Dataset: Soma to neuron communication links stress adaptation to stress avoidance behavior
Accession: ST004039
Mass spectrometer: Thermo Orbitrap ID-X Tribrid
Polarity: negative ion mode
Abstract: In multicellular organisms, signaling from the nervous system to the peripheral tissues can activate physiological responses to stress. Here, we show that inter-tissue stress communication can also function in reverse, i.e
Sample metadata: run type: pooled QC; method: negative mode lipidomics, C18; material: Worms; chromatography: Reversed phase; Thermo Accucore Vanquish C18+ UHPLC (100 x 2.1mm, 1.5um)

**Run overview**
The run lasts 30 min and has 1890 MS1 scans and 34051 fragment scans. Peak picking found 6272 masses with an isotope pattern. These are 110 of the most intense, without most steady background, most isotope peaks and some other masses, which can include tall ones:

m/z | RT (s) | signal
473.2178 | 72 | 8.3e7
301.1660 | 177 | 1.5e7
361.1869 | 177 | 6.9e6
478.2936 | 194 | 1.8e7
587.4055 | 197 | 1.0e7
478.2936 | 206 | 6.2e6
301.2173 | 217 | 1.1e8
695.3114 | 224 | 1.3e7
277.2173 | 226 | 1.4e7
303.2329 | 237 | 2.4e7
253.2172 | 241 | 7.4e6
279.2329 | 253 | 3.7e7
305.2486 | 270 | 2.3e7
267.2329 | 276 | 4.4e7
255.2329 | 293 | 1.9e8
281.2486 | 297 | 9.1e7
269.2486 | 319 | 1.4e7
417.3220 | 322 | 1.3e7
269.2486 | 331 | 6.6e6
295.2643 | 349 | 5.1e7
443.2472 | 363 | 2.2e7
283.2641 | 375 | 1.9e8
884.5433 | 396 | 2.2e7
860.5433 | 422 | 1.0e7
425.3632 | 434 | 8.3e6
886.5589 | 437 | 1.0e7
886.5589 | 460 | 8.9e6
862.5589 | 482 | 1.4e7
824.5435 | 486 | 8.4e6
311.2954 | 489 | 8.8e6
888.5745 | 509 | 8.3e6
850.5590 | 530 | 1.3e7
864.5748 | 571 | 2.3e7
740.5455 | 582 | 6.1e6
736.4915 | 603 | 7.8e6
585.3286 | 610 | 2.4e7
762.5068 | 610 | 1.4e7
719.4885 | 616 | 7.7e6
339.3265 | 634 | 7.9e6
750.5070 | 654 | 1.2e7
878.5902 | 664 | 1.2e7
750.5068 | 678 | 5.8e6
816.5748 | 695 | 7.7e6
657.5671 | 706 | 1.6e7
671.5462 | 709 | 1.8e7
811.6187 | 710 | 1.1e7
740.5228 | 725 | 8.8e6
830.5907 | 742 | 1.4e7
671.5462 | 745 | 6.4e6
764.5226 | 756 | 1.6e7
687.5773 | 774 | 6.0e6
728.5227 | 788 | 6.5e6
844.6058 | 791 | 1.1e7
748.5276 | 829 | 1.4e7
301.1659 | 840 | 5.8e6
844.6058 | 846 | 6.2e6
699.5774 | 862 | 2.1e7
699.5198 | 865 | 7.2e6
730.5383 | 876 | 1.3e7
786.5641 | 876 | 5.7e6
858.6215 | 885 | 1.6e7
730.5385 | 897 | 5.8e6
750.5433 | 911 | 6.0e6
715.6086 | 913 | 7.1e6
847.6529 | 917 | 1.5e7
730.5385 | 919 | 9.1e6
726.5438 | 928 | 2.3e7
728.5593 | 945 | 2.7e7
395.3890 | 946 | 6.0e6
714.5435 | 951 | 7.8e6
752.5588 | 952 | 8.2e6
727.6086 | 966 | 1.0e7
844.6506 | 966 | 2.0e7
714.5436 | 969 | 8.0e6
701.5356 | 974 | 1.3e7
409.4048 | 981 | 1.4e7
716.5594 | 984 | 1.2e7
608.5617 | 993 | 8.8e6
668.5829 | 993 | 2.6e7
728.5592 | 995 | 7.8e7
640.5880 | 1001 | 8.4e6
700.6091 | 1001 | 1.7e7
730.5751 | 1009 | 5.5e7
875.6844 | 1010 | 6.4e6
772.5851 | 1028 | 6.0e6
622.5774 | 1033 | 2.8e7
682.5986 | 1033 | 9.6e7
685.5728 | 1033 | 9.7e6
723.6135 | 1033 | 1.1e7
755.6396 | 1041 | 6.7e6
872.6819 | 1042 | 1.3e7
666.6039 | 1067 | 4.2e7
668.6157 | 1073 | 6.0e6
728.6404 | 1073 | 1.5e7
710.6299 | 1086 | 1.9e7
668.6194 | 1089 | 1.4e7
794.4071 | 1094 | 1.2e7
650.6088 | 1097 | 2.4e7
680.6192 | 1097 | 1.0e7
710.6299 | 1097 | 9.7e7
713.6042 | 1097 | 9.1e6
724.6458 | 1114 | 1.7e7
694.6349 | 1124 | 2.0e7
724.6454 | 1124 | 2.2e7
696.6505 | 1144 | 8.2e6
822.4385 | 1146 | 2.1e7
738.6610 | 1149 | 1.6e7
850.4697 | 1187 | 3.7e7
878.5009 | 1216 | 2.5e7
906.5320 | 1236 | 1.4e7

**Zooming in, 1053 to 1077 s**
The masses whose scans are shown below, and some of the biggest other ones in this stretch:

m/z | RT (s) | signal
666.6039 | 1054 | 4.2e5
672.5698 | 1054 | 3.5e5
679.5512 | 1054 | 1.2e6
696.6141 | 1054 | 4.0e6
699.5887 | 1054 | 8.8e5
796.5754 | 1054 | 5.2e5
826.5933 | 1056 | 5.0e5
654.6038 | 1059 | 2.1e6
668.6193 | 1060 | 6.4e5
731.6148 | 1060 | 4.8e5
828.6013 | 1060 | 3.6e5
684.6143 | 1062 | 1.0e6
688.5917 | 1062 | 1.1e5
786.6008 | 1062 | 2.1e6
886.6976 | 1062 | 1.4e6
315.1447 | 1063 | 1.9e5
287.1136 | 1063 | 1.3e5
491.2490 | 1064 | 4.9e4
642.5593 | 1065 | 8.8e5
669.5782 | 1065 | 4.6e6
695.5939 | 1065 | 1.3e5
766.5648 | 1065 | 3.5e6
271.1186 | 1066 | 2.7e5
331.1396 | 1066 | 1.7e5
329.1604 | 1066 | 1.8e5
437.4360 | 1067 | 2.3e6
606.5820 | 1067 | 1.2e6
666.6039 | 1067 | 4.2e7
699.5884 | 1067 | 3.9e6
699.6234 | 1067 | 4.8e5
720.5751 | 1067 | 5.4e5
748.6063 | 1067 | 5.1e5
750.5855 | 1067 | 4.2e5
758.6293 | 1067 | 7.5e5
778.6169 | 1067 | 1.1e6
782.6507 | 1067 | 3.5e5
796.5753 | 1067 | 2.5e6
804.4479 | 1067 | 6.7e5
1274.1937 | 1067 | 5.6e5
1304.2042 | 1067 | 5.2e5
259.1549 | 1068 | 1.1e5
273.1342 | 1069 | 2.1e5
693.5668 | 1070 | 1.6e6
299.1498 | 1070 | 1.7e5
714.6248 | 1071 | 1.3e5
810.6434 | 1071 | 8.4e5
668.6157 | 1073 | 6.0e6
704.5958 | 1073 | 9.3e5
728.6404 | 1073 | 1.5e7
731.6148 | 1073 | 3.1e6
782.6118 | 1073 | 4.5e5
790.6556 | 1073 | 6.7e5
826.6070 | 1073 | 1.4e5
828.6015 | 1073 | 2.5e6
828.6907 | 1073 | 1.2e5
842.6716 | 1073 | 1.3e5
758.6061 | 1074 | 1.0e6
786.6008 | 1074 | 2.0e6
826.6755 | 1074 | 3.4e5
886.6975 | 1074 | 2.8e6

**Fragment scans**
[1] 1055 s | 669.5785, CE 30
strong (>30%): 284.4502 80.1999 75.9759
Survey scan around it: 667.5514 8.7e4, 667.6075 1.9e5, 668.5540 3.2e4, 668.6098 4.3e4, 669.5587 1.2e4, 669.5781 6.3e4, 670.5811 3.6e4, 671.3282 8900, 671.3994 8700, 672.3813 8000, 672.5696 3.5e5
Ion formula probably C39H77N2O6-. This ion alone may not settle the call. Some main peaks are unassigned, so the spectrum may be mixed.

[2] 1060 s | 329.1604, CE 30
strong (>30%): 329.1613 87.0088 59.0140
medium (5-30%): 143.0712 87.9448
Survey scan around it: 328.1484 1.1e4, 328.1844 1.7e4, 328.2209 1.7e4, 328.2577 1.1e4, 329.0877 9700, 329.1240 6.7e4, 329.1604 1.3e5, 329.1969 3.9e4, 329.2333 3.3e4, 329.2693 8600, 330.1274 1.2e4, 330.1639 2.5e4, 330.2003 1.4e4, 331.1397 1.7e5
The ion is C16H25O7-. This scan alone may not settle the call. The spectrum may be mixed.
Peaks: 59.0140 C2H3O2- | 87.0088 C3H3O3- | 143.0712 C7H11O3- | 329.1613 C16H25O7- precursor

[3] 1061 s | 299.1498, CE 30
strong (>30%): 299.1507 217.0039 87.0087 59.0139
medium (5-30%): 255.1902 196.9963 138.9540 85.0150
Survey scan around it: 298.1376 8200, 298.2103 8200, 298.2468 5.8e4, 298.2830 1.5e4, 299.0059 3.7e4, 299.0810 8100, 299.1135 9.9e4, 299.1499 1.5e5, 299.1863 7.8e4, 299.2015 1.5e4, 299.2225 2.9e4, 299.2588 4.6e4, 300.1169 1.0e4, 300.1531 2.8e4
Ion formula probably C15H23O6-. This ion alone may not settle the call. The spectrum may be mixed.

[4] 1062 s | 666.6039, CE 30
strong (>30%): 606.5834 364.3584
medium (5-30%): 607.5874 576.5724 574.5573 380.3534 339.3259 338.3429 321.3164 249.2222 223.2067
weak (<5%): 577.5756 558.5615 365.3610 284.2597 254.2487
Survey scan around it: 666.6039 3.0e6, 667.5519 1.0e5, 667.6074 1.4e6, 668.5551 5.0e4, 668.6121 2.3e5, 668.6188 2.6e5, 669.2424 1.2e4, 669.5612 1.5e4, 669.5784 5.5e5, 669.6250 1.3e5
Likely formula C39H77NO3 ([M+CH3COO]-, ion C41H80NO5-). Likely class: Sphingolipids.
Peaks: 223.2067 C15H27O- | 249.2222 C17H29O- | 321.3164 C22H41O- | 338.3429 C22H44NO- | 339.3259 C22H43O2- | 364.3584 C24H46NO- | 380.3534 C24H46NO2- | 574.5573 C38H72NO2- loss of C3H8O3 | 576.5724 C38H74NO2- loss of C3H6O3 | 606.5834 C39H76NO3- loss of C2H4O2

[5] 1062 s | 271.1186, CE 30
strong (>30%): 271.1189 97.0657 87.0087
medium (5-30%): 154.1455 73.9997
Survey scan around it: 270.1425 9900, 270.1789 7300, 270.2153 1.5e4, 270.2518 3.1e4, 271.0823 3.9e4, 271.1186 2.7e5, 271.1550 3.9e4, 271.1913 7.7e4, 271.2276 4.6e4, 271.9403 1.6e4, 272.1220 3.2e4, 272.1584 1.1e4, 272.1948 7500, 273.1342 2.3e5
The ion is C13H19O6-. This scan alone may not settle the call.
Peaks: 87.0087 C3H3O3- | 97.0657 C6H9O- | 271.1189 C13H19O6- precursor

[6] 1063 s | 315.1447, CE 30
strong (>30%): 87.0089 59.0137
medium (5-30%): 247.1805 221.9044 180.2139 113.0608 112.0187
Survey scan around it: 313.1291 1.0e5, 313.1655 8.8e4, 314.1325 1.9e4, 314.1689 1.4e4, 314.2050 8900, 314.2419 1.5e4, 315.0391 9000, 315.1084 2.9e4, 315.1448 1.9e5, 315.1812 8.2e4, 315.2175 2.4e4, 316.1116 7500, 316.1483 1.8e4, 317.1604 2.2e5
Ion formula probably C15H23O7-.
Peaks: 59.0137 C2H3O2- | 87.0089 C3H3O3- | 113.0608 C6H9O2-

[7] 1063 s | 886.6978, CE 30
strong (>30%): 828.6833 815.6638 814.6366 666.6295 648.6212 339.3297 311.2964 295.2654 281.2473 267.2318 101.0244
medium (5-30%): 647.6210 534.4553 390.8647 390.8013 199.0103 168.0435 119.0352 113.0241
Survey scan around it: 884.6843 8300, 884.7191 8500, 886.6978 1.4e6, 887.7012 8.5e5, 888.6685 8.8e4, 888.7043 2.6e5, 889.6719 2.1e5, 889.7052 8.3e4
Ion formula probably C50H96NO11-.

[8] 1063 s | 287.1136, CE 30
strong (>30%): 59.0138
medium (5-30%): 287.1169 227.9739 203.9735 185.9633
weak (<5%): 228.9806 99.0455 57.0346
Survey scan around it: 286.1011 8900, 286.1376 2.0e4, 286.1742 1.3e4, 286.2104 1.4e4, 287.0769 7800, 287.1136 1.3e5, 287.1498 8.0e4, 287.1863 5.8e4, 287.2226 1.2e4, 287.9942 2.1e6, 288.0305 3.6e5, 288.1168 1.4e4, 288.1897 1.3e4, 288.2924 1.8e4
Ion formula probably C13H19O7-. The spectrum may be mixed.
Peaks: 59.0138 C2H3O2- | 287.1169 C13H19O7- precursor

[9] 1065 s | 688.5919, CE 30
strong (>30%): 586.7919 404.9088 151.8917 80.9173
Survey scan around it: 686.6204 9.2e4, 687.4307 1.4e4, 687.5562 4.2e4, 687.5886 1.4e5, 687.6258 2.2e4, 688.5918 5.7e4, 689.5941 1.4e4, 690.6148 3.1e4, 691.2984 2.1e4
Likely inorganic or metal-containing ion.

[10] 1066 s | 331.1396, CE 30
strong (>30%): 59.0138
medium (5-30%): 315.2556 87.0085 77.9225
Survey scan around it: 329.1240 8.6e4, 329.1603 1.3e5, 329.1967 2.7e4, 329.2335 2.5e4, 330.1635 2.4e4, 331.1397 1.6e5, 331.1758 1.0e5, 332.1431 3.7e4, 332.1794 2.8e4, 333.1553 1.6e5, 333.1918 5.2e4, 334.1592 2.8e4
The ion is C15H23O8-.
Peaks: 59.0138 C2H3O2- | 87.0085 C3H3O3-

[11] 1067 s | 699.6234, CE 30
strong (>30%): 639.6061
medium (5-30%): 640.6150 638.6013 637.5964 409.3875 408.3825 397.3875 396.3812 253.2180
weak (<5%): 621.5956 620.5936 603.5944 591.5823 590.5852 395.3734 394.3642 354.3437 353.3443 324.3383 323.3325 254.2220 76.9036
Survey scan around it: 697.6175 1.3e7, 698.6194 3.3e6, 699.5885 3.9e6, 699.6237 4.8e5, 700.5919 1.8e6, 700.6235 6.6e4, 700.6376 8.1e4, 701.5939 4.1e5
Formula candidates: C41H83N2O6- 0.18. The spectrum may be mixed.

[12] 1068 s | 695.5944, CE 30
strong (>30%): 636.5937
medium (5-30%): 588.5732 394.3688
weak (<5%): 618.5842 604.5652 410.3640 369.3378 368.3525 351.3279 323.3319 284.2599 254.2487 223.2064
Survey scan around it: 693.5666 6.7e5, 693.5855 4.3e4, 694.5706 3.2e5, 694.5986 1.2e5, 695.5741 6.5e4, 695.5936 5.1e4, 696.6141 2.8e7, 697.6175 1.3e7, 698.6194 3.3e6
Formula candidates: C41H79N2O6- 0.50. Under C41H79N2O6-: fragment formulas: 636.5937 C40H78NO4-, 588.5732 C39H74NO2-, 394.3688 C25H48NO2-, 254.2487 C16H32NO-. The spectrum may be mixed.

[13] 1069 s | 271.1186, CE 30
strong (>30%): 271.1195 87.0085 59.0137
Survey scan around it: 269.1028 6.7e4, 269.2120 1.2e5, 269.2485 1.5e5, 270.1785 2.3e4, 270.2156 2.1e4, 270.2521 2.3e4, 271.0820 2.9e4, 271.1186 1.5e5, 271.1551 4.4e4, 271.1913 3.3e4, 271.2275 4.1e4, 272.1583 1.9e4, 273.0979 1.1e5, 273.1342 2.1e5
The ion is C13H19O6-.
Peaks: 59.0137 C2H3O2- | 87.0085 C3H3O3- | 271.1195 C13H19O6- precursor

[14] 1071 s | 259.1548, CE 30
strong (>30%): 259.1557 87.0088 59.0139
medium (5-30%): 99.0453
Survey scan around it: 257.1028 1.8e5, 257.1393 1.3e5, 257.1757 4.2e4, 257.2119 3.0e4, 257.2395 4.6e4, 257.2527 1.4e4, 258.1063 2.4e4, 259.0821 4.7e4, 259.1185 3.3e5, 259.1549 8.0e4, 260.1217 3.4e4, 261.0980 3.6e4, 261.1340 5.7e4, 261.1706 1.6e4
The ion is C13H23O5-.
Peaks: 59.0139 C2H3O2- | 87.0088 C3H3O3- | 99.0453 C5H7O2- | 259.1557 C13H23O5- precursor

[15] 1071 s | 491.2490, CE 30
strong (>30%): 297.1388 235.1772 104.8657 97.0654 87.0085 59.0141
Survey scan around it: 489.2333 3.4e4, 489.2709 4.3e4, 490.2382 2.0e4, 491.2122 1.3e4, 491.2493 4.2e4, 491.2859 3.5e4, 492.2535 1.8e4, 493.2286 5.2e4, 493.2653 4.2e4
The ion is C23H39O11-. This ion alone may not settle the call.
Peaks: 59.0141 C2H3O2- | 87.0085 C3H3O3- | 97.0654 C6H9O-

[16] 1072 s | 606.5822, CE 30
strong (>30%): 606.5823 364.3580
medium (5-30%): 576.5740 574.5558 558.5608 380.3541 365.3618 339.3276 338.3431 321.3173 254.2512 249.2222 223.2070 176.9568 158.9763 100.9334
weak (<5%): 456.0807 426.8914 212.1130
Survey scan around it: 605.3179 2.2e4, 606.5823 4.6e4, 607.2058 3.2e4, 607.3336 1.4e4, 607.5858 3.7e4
Elutes with scan 4, and the two masses fit one molecule, C39H77NO3, as [M+CH3COO]- there and [M-H]- here. So this ion is probably C39H76NO3-.
Peaks: 223.2070 C15H27O- | 249.2222 C17H29O- | 338.3431 C22H44NO- | 339.3276 C22H43O2- | 364.3580 C24H46NO- | 380.3541 C24H46NO2- | 558.5608 C38H72NO- loss of CH4O2 | 574.5558 C38H72NO2- loss of CH4O | 606.5823 C39H76NO3- precursor

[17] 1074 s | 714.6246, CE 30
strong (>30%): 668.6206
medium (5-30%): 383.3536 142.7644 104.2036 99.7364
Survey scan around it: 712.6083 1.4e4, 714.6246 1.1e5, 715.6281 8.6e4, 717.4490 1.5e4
The ion is C42H84NO7-. Likely class: Sphingolipids.
Peaks: 383.3536 C24H47O3- | 668.6206 C41H82NO5- loss of CH2O2

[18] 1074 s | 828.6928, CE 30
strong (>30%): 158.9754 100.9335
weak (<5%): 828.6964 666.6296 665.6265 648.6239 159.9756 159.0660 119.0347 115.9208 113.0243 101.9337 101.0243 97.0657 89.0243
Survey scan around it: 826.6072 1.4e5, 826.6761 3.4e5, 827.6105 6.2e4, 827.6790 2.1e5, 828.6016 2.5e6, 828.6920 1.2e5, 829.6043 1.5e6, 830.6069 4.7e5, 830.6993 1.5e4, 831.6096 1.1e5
Ion formula probably C48H94NO9-. Some main peaks are unassigned, so the spectrum may be mixed. The spectrum may be mixed.

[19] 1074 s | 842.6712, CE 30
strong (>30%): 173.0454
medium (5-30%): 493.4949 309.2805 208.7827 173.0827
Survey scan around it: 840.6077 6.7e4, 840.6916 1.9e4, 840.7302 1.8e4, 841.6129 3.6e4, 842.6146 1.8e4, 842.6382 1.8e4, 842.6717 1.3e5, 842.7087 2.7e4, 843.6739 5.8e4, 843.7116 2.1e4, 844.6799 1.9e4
Ion formula probably C48H92NO10-.
Peaks: 173.0454 C7H9O5- | 173.0827 C8H13O4- | 309.2805 C20H37O2-

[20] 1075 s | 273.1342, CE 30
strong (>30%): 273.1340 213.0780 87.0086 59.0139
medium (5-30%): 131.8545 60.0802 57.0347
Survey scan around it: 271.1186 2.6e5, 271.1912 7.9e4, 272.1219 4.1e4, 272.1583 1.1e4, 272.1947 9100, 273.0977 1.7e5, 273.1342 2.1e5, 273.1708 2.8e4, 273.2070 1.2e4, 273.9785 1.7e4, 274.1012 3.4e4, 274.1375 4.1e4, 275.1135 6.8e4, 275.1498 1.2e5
The ion is C13H21O6-.

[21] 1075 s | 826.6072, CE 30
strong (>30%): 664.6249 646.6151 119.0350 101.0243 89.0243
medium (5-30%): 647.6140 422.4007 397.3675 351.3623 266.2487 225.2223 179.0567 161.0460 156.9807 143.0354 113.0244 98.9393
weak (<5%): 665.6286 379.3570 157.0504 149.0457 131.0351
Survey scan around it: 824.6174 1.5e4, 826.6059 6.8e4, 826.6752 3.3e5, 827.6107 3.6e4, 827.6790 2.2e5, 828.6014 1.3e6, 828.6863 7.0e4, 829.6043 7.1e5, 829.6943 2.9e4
No confident match or formula. The spectrum may be mixed.

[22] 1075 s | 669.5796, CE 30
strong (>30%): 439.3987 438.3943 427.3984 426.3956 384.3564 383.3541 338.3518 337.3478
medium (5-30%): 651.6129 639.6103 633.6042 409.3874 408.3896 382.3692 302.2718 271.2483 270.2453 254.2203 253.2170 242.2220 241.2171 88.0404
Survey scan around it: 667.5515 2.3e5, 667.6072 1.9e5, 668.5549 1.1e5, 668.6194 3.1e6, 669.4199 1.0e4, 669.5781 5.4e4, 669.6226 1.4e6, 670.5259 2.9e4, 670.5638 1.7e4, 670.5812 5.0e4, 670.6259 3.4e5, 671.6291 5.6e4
This mass peaks at the same time as that of scan 4, and together they fit one molecule, C39H77NO3, as [M+CH3COO]- there and [M+NO3]- here. Going by this scan only: Not annotated. The spectrum may be mixed.

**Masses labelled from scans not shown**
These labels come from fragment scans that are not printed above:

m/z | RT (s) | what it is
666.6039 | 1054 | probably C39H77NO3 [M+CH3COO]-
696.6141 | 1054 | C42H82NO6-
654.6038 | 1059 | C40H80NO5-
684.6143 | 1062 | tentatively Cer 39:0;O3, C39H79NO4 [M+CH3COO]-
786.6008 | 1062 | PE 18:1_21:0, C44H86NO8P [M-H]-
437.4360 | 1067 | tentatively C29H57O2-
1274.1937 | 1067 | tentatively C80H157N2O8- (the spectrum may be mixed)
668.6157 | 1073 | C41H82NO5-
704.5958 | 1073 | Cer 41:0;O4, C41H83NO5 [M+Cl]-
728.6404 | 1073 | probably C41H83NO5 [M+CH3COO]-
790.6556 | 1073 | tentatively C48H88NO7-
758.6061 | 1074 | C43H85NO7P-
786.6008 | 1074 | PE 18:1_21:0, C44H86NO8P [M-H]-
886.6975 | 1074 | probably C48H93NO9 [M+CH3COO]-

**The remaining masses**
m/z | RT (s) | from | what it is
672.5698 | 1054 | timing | probably [M+Cl]- of the molecule that gives 696.6141 (C40H79NO4)
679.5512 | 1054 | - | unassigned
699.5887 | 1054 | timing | probably [M+NO3]- of the molecule that gives 696.6141 (C40H79NO4)
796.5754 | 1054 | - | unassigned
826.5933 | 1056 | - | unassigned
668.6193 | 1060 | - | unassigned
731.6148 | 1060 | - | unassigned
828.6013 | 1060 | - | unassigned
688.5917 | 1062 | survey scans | probably an isotope peak of 687.5886
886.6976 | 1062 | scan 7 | tentatively C50H96NO11-
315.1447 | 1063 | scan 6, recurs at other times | tentatively C15H23O7- (perhaps background, or a peak's tail)
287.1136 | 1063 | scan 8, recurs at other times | tentatively C13H19O7- (the spectrum may be mixed) (perhaps background, or a peak's tail)
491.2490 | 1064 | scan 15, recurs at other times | probably C23H39O11- (perhaps background, or a peak's tail)
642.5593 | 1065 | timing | probably [M+Cl]- of the molecule that gives 666.6039 (C39H77NO3)
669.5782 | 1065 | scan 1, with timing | probably [M+NO3]- of the molecule that gives 666.6039 (C39H77NO3)
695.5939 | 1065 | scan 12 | unassigned
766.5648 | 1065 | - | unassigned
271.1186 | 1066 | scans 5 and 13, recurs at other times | probably C13H19O6- (perhaps background, or a peak's tail)
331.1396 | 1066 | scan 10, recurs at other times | C15H23O8- (perhaps background, or a peak's tail)
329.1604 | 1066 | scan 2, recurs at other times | probably C16H25O7- (the spectrum may be mixed) (perhaps background, or a peak's tail)
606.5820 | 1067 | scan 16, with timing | probably [M-H]- of the molecule that gives 666.6039 (C39H77NO3)
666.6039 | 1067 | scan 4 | probably C39H77NO3 [M+CH3COO]-
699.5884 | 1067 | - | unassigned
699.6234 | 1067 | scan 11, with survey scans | probably an isotope peak of 696.6141
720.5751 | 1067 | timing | probably [M+CF3COO]- of the molecule that gives 666.6039 (C39H77NO3)
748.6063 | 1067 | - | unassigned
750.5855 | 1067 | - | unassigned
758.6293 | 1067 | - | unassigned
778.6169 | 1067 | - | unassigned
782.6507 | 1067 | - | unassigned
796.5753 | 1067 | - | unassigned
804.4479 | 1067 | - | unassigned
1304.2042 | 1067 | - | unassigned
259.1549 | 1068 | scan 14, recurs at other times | C13H23O5- (perhaps background, or a peak's tail)
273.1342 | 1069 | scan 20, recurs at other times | probably C13H21O6- (perhaps background, or a peak's tail)
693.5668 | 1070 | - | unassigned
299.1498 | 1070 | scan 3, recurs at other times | tentatively C15H23O6- (the spectrum may be mixed) (perhaps background, or a peak's tail)
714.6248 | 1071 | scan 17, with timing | probably [M+HCOO]- of the molecule that gives 704.5958 (Cer 41:0;O4)
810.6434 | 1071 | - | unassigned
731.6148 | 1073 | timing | probably [M+NO3]- of the molecule that gives 704.5958 (Cer 41:0;O4)
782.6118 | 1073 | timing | probably [M+CF3COO]- of the molecule that gives 704.5958 (Cer 41:0;O4)
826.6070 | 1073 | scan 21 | unassigned
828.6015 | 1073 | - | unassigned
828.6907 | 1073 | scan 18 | tentatively C48H94NO9- (the spectrum may be mixed)
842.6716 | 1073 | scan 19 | tentatively C48H92NO10-
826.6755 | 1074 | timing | probably [M-H]- of the molecule that gives 886.6975 (C48H93NO9)

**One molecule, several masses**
- At 1054 s, 3 masses probably come from one molecule, C40H79NO4: 696.6141 [M+CH3COO]-, 672.5698 [M+Cl]- and 699.5887 [M+NO3]-.
- At 1067 s, 5 masses probably come from one molecule, C39H77NO3: 666.6039 [M+CH3COO]-, 606.5820 [M-H]-, 642.5593 [M+Cl]-, 669.5782 [M+NO3]- and 720.5751 [M+CF3COO]-.
- At 1073 s, 4 masses probably come from one molecule, Cer 41:0;O4 (C41H83NO5): 704.5958 [M+Cl]-, 714.6248 [M+HCOO]-, 731.6148 [M+NO3]- and 782.6118 [M+CF3COO]-.
- At 1074 s, 2 masses probably come from one molecule, C48H93NO9: 886.6975 [M+CH3COO]- and 826.6755 [M-H]-.